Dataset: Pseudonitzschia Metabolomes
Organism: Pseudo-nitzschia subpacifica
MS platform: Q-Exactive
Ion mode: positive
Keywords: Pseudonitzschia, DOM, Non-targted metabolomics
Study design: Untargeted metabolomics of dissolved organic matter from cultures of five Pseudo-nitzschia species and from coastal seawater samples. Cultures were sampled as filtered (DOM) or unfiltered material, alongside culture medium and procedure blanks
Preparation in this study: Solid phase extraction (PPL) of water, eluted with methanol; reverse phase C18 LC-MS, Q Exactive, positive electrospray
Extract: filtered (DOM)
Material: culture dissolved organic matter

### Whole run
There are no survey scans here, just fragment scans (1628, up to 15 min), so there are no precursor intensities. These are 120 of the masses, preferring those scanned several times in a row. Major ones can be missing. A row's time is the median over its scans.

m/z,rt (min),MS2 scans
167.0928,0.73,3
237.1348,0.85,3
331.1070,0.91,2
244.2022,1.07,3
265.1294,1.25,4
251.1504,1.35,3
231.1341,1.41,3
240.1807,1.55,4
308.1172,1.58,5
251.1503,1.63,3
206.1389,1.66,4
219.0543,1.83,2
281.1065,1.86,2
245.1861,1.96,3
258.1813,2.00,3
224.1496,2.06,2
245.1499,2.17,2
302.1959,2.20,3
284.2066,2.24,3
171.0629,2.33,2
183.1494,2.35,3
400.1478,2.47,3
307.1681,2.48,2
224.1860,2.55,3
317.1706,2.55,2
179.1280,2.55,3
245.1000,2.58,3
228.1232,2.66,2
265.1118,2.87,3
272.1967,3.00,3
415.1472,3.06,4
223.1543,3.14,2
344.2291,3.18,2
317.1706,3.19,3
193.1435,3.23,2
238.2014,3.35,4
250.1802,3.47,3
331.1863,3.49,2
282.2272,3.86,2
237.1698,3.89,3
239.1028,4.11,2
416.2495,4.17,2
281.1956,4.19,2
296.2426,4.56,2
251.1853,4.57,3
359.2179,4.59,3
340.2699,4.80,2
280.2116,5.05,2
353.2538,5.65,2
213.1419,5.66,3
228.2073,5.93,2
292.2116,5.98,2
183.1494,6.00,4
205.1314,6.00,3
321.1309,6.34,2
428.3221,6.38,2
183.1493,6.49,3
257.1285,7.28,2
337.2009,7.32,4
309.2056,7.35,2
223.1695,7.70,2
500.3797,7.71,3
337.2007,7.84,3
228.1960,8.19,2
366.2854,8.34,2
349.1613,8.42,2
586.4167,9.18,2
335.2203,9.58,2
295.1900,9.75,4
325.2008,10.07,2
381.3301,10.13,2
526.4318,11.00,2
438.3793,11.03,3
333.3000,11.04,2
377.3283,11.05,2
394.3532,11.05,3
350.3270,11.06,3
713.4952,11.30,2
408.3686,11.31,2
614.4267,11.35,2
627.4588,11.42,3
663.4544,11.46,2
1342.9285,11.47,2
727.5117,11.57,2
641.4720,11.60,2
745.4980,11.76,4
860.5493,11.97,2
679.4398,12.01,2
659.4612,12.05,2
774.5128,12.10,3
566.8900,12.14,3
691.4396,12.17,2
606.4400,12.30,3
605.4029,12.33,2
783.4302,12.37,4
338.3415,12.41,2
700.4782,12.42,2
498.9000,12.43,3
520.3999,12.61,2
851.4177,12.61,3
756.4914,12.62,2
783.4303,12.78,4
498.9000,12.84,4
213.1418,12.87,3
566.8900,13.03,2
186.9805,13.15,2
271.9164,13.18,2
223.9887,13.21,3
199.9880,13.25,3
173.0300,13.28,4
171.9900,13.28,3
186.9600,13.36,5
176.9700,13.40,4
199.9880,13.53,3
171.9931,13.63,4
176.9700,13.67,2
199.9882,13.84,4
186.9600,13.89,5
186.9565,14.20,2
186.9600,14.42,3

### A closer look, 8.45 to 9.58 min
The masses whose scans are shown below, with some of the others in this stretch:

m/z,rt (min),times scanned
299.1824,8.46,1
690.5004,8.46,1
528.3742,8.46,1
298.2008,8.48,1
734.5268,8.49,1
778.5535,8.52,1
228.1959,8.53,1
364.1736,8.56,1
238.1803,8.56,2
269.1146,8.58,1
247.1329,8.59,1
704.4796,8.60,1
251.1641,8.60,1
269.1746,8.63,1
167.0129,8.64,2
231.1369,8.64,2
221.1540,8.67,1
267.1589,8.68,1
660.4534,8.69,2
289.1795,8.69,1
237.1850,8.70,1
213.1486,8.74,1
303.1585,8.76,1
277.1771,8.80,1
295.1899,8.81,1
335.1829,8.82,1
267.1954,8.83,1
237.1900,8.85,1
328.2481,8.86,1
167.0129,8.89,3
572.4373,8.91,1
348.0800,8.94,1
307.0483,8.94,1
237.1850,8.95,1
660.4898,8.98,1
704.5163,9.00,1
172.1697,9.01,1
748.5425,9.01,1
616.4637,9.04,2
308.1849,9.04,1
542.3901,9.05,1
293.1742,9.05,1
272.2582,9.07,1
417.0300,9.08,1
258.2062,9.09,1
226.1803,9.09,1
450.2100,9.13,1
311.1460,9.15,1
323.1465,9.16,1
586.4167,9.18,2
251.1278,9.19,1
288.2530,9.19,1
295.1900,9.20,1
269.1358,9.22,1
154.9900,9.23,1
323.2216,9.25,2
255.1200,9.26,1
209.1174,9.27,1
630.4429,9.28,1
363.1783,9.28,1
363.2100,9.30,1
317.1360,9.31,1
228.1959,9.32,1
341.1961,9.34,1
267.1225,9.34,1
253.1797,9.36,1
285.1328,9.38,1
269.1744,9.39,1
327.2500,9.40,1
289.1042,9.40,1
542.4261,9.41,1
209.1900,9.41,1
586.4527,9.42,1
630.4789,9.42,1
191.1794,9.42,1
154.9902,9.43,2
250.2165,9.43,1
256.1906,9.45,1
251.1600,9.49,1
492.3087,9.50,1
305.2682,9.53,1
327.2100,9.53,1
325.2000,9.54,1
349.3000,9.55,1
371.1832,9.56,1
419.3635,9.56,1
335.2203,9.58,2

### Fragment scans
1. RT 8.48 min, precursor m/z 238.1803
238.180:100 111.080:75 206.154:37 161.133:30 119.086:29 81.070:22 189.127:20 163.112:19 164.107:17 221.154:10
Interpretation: Composition C14H24NO2+; not identified further.
Annotated peaks: 81.070 C6H9+ | 111.080 C7H11O+ | 119.086 C9H11+ | 161.133 C12H17+ (loss of C2H7NO2) | 163.112 C11H15O+ (loss of C3H9NO) | 164.107 C10H14NO+ (loss of C4H10O) | 189.127 C13H17O+ | 206.154 C13H20NO+ (loss of CH4O) | 221.154 C14H21O2+ (loss of NH3) | 238.180 C14H24NO2+ precursor

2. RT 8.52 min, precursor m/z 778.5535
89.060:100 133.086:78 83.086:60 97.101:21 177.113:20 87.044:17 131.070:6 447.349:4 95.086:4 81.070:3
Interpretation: C37H80NO15+; most likely C37H76O15 as [M+NH4]+. No structure assigned. This scan alone may not settle the call.
Annotated peaks: 83.086 C6H11+ | 87.044 C4H7O2+ | 89.060 C4H9O2+ | 97.101 C7H13+ | 131.070 C6H11O3+ | 133.086 C6H13O3+ | 177.113 C8H17O4+
Ranked candidates for C37H76O15 [M+NH4]+: CCCCCCCCCOCCOCCOCCOCCOCCOCCOCCOCCOCCOCCOCCOCCOCCOCCO: 27% | something else: 73%

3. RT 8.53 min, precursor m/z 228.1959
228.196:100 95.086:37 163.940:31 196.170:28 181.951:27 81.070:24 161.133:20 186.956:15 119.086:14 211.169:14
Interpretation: C13H26NO2+; most likely C13H25NO2 as [M+H]+. No structure assigned.
Annotated peaks: 81.070 C6H9+ | 95.086 C7H11+ | 119.086 C9H11+ | 161.133 C12H17+ | 196.170 C12H22NO+ (loss of CH4O) | 211.169 C13H23O2+ (loss of NH3) | 228.196 C13H26NO2+ precursor

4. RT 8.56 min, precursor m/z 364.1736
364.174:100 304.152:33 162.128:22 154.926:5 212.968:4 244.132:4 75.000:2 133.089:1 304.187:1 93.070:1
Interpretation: Ion formula probably C17H27NNaO6+.
Annotated peaks: 162.128 C11H16N+ | 244.132 C13H19NNaO2+ | 304.152 C15H23NNaO4+ (loss of C2H4O2) | 364.174 C17H27NNaO6+ precursor

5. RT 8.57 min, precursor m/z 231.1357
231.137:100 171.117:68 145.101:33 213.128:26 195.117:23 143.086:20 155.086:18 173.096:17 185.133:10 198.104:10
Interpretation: Composition C15H19O2+; not identified further.
Annotated peaks: 143.086 C11H11+ (loss of C4H8O2) | 145.101 C11H13+ (loss of C4H6O2) | 155.086 C12H11+ (loss of C3H8O2) | 171.117 C13H15+ (loss of C2H4O2) | 173.096 C12H13O+ (loss of C3H6O) | 185.133 C14H17+ (loss of CH2O2) | 195.117 C15H15+ (loss of 2 H2O) | 198.104 C14H14O+• | 213.128 C15H17O+ (loss of H2O) | 231.137 C15H19O2+ precursor

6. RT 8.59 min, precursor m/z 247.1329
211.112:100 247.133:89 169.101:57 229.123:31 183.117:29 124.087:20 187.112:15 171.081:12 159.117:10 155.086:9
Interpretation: Composition C15H19O3+; not identified further.
Annotated peaks: 155.086 C12H11+ (loss of C3H8O3) | 159.117 C12H15+ (loss of C3H4O3) | 169.101 C13H13+ (loss of C2H6O3) | 171.081 C12H11O+ (loss of C3H8O2) | 183.117 C14H15+ (loss of CH2O2 + H2O) | 187.112 C13H15O+ (loss of C2H4O2) | 211.112 C15H15O+ (loss of 2 H2O) | 229.123 C15H17O2+ (loss of H2O) | 247.133 C15H19O3+ precursor

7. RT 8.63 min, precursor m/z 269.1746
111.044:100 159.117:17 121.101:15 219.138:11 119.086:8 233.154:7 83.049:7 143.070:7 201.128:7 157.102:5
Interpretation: C15H25O4+; most likely C15H24O4 as [M+H]+. No structure assigned.
Annotated peaks: 83.049 C5H7O+ | 111.044 C6H7O2+ | 119.086 C9H11+ | 121.101 C9H13+ | 143.070 C7H11O3+ | 157.102 C12H13+ | 159.117 C12H15+ | 201.128 C14H17O+ | 219.138 C14H19O2+ | 233.154 C15H21O2+ (loss of 2 H2O)

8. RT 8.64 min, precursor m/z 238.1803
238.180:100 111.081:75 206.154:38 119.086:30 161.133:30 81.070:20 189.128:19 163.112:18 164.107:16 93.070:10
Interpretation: Composition C14H24NO2+; not identified further.
Annotated peaks: 81.070 C6H9+ | 93.070 C7H9+ | 111.081 C7H11O+ | 119.086 C9H11+ | 161.133 C12H17+ (loss of C2H7NO2) | 163.112 C11H15O+ (loss of C3H9NO) | 164.107 C10H14NO+ (loss of C4H10O) | 189.128 C13H17O+ | 206.154 C13H20NO+ (loss of CH4O) | 238.180 C14H24NO2+ precursor

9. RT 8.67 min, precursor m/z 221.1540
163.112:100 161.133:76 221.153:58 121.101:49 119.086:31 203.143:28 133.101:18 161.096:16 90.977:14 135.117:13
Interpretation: Composition C14H21O2+; not identified further.
Annotated peaks: 119.086 C9H11+ | 121.101 C9H13+ | 133.101 C10H13+ (loss of C4H8O2) | 135.117 C10H15+ (loss of C4H6O2) | 161.096 C11H13O+ (loss of C3H8O) | 161.133 C12H17+ (loss of C2H4O2) | 163.112 C11H15O+ (loss of C3H6O) | 203.143 C14H19O+ (loss of H2O) | 221.153 C14H21O2+ precursor

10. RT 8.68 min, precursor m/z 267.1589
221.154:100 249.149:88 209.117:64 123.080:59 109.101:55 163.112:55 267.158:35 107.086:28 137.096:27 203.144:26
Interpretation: Composition C15H23O4+; not identified further.
Annotated peaks: 107.086 C8H11+ | 109.101 C8H13+ | 123.080 C8H11O+ | 137.096 C9H13O+ | 163.112 C11H15O+ | 203.144 C14H19O+ (loss of CH2O2 + H2O) | 209.117 C12H17O3+ (loss of C3H6O) | 221.154 C14H21O2+ (loss of CH2O2) | 249.149 C15H21O3+ (loss of H2O) | 267.158 C15H23O4+ precursor
Ranked candidates: Dihydroartemisinin, CC1CCC2C(C)C(O)OC3OC4(C)CCC1C32OO4 as [M+H-H2O]+: 10% | CC1=COC2OC3(C)CCC4C(C)CCC1C24OO3 as [M+H]+: 6% | Deoxyartemisinin, CC1CCC2C(C)C(=O)OC3OC4(C)CCC1C32O4 as [M+H]+: 5% | something else: 79%

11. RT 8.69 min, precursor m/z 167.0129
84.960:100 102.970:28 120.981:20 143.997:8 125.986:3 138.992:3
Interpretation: Reads as inorganic or metal-containing ion.

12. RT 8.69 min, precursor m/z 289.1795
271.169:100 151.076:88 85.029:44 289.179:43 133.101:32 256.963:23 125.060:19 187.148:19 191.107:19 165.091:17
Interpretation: Composition C18H25O3+; not identified further.
Annotated peaks: 85.029 C4H5O2+ | 125.060 C7H9O2+ | 133.101 C10H13+ | 151.076 C9H11O2+ | 165.091 C10H13O2+ | 187.148 C14H19+ | 191.107 C12H15O2+ (loss of C6H10O) | 271.169 C18H23O2+ (loss of H2O) | 289.179 C18H25O3+ precursor

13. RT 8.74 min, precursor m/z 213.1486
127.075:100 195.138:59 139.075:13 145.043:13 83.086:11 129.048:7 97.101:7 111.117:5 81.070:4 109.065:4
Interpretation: Composition C12H21O3+; not identified further.
Annotated peaks: 81.070 C6H9+ | 83.086 C6H11+ | 97.101 C7H13+ | 109.065 C7H9O+ | 111.117 C8H15+ | 127.075 C7H11O2+ (loss of C5H10O) | 139.075 C8H11O2+ (loss of C4H10O) | 195.138 C12H19O2+ (loss of H2O)

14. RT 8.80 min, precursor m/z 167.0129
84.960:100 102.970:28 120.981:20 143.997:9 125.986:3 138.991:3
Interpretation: Reads as inorganic or metal-containing ion.

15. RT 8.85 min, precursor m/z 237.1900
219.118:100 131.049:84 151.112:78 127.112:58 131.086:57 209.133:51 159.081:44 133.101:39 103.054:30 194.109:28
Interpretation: Formula: undetermined. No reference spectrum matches.

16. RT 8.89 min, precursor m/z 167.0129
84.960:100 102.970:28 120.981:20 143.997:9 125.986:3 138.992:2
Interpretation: Reads as inorganic or metal-containing ion.

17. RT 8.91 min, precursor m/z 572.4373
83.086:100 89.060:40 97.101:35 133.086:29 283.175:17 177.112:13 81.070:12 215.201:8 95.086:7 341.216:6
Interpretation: C28H62NO10+; most likely C28H58O10 as [M+NH4]+. No structure assigned. Likely class: Organooxygen compounds.
Annotated peaks: 81.070 C6H9+ | 83.086 C6H11+ | 89.060 C4H9O2+ | 95.086 C7H11+ | 97.101 C7H13+ | 133.086 C6H13O3+ | 177.112 C8H17O4+ | 215.201 C13H27O2+ | 283.175 C12H27O7+ | 341.216 C15H33O8+

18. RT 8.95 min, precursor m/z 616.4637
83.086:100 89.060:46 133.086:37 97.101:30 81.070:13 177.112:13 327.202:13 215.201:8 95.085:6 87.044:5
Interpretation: C30H66NO11+; most likely C30H62O11 as [M+NH4]+. No structure assigned.
Annotated peaks: 81.070 C6H9+ | 83.086 C6H11+ | 87.044 C4H7O2+ | 89.060 C4H9O2+ | 95.085 C7H11+ | 97.101 C7H13+ | 133.086 C6H13O3+ | 177.112 C8H17O4+ | 215.201 C13H27O2+ | 327.202 C14H31O8+
Ranked candidates for C30H62O11 [M+NH4]+: CCCCCCCCCCC(O)COCCOCCOCCOCCOCCOCCOCCOCCOCCO: 9% | CCCCCCCCOCC(C)OCC(C)OCCOCCOCCOCCOCCOCCOCCOCCO (in silico): 9% | something else: 82%

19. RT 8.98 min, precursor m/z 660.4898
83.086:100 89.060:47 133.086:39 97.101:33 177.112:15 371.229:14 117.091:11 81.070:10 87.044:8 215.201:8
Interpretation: C32H70NO12+; most likely C32H66O12 as [M+NH4]+. No structure assigned. Likely class: Organooxygen compounds.
Annotated peaks: 81.070 C6H9+ | 83.086 C6H11+ | 87.044 C4H7O2+ | 89.060 C4H9O2+ | 97.101 C7H13+ | 117.091 C6H13O2+ | 133.086 C6H13O3+ | 177.112 C8H17O4+ | 215.201 C13H27O2+ | 371.229 C16H35O9+
Ranked candidates for C32H66O12 [M+NH4]+: CCCCCCCCCCOCCOCCOCCOCCOCCOCCOCCOCCOCCOCCOCCO: 12% | something else: 88%

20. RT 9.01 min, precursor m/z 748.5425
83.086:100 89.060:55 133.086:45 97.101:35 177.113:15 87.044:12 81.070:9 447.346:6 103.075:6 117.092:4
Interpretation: C36H78NO14+; most likely C36H74O14 as [M+NH4]+. No structure assigned. Likely class: Organooxygen compounds.
Annotated peaks: 81.070 C6H9+ | 83.086 C6H11+ | 87.044 C4H7O2+ | 89.060 C4H9O2+ | 97.101 C7H13+ | 103.075 C5H11O2+ | 117.092 C6H13O2+ | 133.086 C6H13O3+ | 177.113 C8H17O4+

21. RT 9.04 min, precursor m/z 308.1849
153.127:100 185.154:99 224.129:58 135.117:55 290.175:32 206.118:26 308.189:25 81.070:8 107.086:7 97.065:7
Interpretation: C17H26NO4+; most likely C17H25NO4 as [M+H]+. No structure assigned. This scan alone may not settle the call.
Annotated peaks: 81.070 C6H9+ | 97.065 C6H9O+ | 107.086 C8H11+ | 135.117 C10H15+ | 153.127 C10H17O+ | 185.154 C11H21O2+ | 206.118 C12H16NO2+ | 224.129 C12H18NO3+ (loss of C5H8O) | 290.175 C17H24NO3+ (loss of H2O) | 308.189 C17H26NO4+ precursor

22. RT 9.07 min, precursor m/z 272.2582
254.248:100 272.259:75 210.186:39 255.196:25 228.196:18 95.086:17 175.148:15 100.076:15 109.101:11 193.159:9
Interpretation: C16H34NO2+; most likely C16H33NO2 as [M+H]+. No structure assigned.
Annotated peaks: 95.086 C7H11+ | 100.076 C5H10NO+ | 109.101 C8H13+ | 210.186 C13H24NO+ | 228.196 C13H26NO2+ (loss of C3H8) | 254.248 C16H32NO+ (loss of H2O) | 272.259 C16H34NO2+ precursor

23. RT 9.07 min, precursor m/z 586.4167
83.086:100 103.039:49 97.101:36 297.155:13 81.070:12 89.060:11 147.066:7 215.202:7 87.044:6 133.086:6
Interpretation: C28H60NO11+; most likely C28H56O11 as [M+NH4]+. No structure assigned. Likely class: Carboxylic acids and derivatives.
Annotated peaks: 81.070 C6H9+ | 83.086 C6H11+ | 87.044 C4H7O2+ | 89.060 C4H9O2+ | 97.101 C7H13+ | 103.039 C4H7O3+ | 133.086 C6H13O3+ | 147.066 C6H11O4+ | 215.202 C13H27O2+ | 297.155 C12H25O8+

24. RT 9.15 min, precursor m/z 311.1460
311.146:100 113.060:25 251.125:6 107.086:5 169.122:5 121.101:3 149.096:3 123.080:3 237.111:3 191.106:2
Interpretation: Precursor loses C2H4O2 to 251.125. By mass alone: 169.122 C10H17O2+, 149.096 C10H13O+, 123.080 C8H11O+, 121.101 C9H13+, 113.060 C6H9O2+, 107.086 C8H11+. Formula: undetermined. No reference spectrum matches.

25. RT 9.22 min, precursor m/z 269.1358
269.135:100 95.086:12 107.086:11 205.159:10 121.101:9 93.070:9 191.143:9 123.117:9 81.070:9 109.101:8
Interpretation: By mass alone: 123.117 C9H15+, 109.101 C8H13+, 107.086 C8H11+, 95.086 C7H11+, 93.070 C7H9+, 81.070 C6H9+. Formula: undetermined. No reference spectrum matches.

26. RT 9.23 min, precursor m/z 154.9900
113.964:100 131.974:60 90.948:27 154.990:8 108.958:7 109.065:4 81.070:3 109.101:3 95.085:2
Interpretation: Reads as iron adduct ion (FeC4H7N2O+).

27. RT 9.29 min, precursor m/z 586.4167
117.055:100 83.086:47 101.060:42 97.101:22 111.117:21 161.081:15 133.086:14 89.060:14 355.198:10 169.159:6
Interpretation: Ion formula probably C28H60NO11+. The call may need more than this one scan.
Annotated peaks: 83.086 C6H11+ | 89.060 C4H9O2+ | 97.101 C7H13+ | 101.060 C5H9O2+ | 111.117 C8H15+ | 117.055 C5H9O3+ | 133.086 C6H13O3+ | 161.081 C7H13O4+ | 169.159 C11H21O+

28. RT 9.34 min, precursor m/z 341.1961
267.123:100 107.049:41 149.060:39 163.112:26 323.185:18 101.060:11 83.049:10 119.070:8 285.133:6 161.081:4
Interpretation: Composition C18H29O6+; not identified further. Likely class: Benzene and substituted derivatives.
Annotated peaks: 83.049 C5H7O+ | 101.060 C5H9O2+ | 107.049 C7H7O+ | 119.070 C5H11O3+ | 149.060 C9H9O2+ | 163.112 C11H15O+ | 267.123 C14H19O5+ (loss of C4H10O) | 285.133 C14H21O6+ (loss of C4H8) | 323.185 C18H27O5+ (loss of H2O)

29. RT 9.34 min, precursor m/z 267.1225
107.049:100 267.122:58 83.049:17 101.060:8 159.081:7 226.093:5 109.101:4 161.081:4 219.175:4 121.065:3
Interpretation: Composition C14H19O5+; not identified further.
Annotated peaks: 83.049 C5H7O+ | 101.060 C5H9O2+ | 107.049 C7H7O+ | 109.101 C8H13+ | 159.081 C11H11O+ | 161.081 C7H13O4+ | 267.122 C14H19O5+ precursor

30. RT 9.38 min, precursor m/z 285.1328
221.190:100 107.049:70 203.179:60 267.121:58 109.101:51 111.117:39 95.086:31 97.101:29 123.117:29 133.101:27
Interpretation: Ion formula probably C14H21O6+. This ion alone may not settle the call.
Annotated peaks: 95.086 C7H11+ | 97.101 C7H13+ | 107.049 C7H7O+ | 109.101 C8H13+ | 111.117 C8H15+ | 123.117 C9H15+ | 133.101 C10H13+

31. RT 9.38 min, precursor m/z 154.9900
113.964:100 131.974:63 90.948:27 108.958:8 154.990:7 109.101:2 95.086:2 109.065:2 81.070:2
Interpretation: Reads as iron adduct ion (FeC4H7N2O+).

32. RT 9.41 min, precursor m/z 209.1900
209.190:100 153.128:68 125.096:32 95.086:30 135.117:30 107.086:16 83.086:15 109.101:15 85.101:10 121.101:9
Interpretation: Composition C14H25O+; not identified further.
Annotated peaks: 83.086 C6H11+ | 85.101 C6H13+ | 95.086 C7H11+ | 107.086 C8H11+ | 109.101 C8H13+ | 121.101 C9H13+ (loss of C5H12O) | 125.096 C8H13O+ (loss of C6H12) | 135.117 C10H15+ (loss of C4H10O) | 153.128 C10H17O+ (loss of C4H8) | 209.190 C14H25O+ precursor

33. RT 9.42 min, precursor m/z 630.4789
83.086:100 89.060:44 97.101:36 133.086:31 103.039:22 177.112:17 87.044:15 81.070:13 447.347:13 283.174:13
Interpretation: C31H68NO11+; most likely C31H64O11 as [M+NH4]+. No structure assigned. Likely class: Organooxygen compounds.
Annotated peaks: 81.070 C6H9+ | 83.086 C6H11+ | 87.044 C4H7O2+ | 89.060 C4H9O2+ | 97.101 C7H13+ | 103.039 C4H7O3+ | 133.086 C6H13O3+ | 177.112 C8H17O4+

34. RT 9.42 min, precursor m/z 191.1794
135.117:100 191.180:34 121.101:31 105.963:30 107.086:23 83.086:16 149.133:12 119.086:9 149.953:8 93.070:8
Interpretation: Composition C14H23+; not identified further.
Annotated peaks: 83.086 C6H11+ | 93.070 C7H9+ (loss of C7H14) | 107.086 C8H11+ (loss of C6H12) | 119.086 C9H11+ (loss of C5H12) | 121.101 C9H13+ (loss of C5H10) | 135.117 C10H15+ (loss of C4H8) | 149.133 C11H17+ (loss of C3H6) | 191.180 C14H23+ precursor

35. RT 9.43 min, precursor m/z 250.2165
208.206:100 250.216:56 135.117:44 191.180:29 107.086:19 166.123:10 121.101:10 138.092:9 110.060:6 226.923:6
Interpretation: Composition C16H28NO+; not identified further.
Annotated peaks: 107.086 C8H11+ | 110.060 C6H8NO+ | 121.101 C9H13+ | 135.117 C10H15+ | 138.092 C8H12NO+ | 166.123 C10H16NO+ (loss of C6H12) | 191.180 C14H23+ (loss of C2H5NO) | 208.206 C14H26N+ (loss of C2H2O) | 250.216 C16H28NO+ precursor

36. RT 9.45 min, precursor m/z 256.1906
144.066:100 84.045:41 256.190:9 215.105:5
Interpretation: C14H26NO3+; most likely C14H25NO3 as [M+H]+. No structure assigned. Likely class: Carboxylic acids and derivatives.
Annotated peaks: 84.045 C4H6NO+ | 144.066 C6H10NO3+ | 256.190 C14H26NO3+ precursor
Ranked candidates for C14H25NO3 [M+H]+: 2-ethylhexyl 3-(prop-2-enoylamino)propanoate, C=CC(=O)NCCC(=O)OCC(CC)CCCC: 16% | something else: 84%

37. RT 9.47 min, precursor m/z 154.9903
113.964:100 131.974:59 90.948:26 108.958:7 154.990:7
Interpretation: Reads as iron adduct ion (FeC4H7N2O+).

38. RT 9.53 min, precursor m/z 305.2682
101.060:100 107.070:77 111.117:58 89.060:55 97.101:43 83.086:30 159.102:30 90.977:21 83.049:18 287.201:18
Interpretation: By mass alone: 107.070 C4H11O3+, 101.060 C5H9O2+, 97.101 C7H13+, 89.060 C4H9O2+, 83.086 C6H11+, 83.049 C5H7O+. Often a marker: 89.060 (polyethylene glycol unit); isomers are possible. Tentative formulas, best first: C17H37O4+ 0.45. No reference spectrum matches.

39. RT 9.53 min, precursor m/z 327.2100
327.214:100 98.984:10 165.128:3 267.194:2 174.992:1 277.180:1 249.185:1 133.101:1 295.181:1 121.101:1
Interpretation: By mass alone: 165.128 C11H17O+, 133.101 C10H13+, 121.101 C9H13+. Formula: undetermined. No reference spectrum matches.

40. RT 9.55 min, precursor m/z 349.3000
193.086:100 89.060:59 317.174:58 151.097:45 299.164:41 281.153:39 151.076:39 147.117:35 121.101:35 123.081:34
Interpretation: By mass alone: 147.117 C11H15+, 123.081 C8H11O+, 121.101 C9H13+, 89.060 C4H9O2+. Often a marker: 89.060 (polyethylene glycol unit); isomers are possible. Formula: undetermined. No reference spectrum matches.

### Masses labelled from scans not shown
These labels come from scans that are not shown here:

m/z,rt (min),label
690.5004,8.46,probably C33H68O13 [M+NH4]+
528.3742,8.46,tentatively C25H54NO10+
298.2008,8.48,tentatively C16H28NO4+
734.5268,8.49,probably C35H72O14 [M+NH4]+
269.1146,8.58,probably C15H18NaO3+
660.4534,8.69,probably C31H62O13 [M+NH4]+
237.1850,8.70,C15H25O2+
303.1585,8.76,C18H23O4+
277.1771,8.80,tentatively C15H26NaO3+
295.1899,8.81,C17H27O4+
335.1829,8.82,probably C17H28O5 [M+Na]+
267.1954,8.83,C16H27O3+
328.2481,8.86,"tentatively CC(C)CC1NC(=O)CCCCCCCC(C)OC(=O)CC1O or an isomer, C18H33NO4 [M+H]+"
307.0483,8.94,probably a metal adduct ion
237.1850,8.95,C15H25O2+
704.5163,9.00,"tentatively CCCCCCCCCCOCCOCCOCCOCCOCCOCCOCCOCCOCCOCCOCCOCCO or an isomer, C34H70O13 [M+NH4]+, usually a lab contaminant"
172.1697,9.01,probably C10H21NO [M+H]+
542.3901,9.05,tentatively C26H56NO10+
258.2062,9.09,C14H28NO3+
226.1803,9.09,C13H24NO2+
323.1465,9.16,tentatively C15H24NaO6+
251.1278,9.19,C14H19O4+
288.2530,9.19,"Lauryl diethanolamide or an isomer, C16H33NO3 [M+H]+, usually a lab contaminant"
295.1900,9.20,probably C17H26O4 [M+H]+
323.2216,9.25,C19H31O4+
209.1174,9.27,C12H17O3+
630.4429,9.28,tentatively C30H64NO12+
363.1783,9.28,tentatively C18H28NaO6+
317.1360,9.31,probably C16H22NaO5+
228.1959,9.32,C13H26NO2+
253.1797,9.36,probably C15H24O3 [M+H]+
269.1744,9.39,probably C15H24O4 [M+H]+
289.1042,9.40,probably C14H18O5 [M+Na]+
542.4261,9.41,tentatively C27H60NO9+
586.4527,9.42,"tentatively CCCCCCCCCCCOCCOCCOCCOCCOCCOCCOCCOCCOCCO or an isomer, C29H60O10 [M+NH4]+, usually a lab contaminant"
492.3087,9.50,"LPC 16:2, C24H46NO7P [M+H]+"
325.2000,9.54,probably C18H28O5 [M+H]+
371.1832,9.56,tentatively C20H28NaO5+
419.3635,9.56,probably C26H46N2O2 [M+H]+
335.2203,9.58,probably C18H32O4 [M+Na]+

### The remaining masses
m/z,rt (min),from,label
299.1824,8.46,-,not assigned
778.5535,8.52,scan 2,probably C37H76O15 [M+NH4]+
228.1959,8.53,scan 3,probably C13H25NO2 [M+H]+
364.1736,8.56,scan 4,tentatively C17H27NNaO6+
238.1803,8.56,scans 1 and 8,C14H24NO2+
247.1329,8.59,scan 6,C15H19O3+
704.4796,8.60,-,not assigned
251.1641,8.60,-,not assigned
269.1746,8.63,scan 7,probably C15H24O4 [M+H]+
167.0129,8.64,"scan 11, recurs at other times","probably an inorganic or metal-containing ion (perhaps background, or a peak's tail)"
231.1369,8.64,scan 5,C15H19O2+
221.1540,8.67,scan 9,C14H21O2+
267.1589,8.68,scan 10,C15H23O4+
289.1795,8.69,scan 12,C18H25O3+
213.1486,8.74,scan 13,C12H21O3+
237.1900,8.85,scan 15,not assigned
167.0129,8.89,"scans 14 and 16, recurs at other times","probably an inorganic or metal-containing ion (perhaps background, or a peak's tail)"
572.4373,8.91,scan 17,"probably C28H58O10 [M+NH4]+, in a PEG-type series, so probably a contaminant"
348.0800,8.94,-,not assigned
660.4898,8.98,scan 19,"probably C32H66O12 [M+NH4]+, in a PEG-type series, so probably a contaminant"
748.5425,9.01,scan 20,"probably C36H74O14 [M+NH4]+, in a PEG-type series, so probably a contaminant"
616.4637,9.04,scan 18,"probably C30H62O11 [M+NH4]+, in a PEG-type series, so probably a contaminant"
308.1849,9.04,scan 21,probably C17H25NO4 [M+H]+
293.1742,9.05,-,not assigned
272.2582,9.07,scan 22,probably C16H33NO2 [M+H]+
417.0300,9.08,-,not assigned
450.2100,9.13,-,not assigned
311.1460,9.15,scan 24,not assigned
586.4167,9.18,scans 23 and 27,probably C28H56O11 [M+NH4]+
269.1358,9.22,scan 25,not assigned
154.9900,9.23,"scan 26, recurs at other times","probably an iron adduct ion (perhaps background, or a peak's tail)"
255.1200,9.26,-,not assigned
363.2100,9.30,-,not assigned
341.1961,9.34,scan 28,C18H29O6+
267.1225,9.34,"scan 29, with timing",probably [M+H]+ of the molecule that gives 289.1042 (C14H18O5)
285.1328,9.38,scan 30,tentatively C14H21O6+
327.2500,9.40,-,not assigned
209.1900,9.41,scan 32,C14H25O+
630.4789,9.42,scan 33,probably C31H64O11 [M+NH4]+
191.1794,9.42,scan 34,C14H23+
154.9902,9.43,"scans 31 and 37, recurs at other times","probably an iron adduct ion (perhaps background, or a peak's tail)"
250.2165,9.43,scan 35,C16H28NO+
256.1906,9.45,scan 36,probably C14H25NO3 [M+H]+
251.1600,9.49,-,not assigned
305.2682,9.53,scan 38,not assigned
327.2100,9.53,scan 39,not assigned
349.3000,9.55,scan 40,not assigned

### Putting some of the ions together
- At 9.40 min, 2 masses probably come from one molecule, C14H18O5: 289.1042 [M+Na]+ and 267.1225 [M+H]+.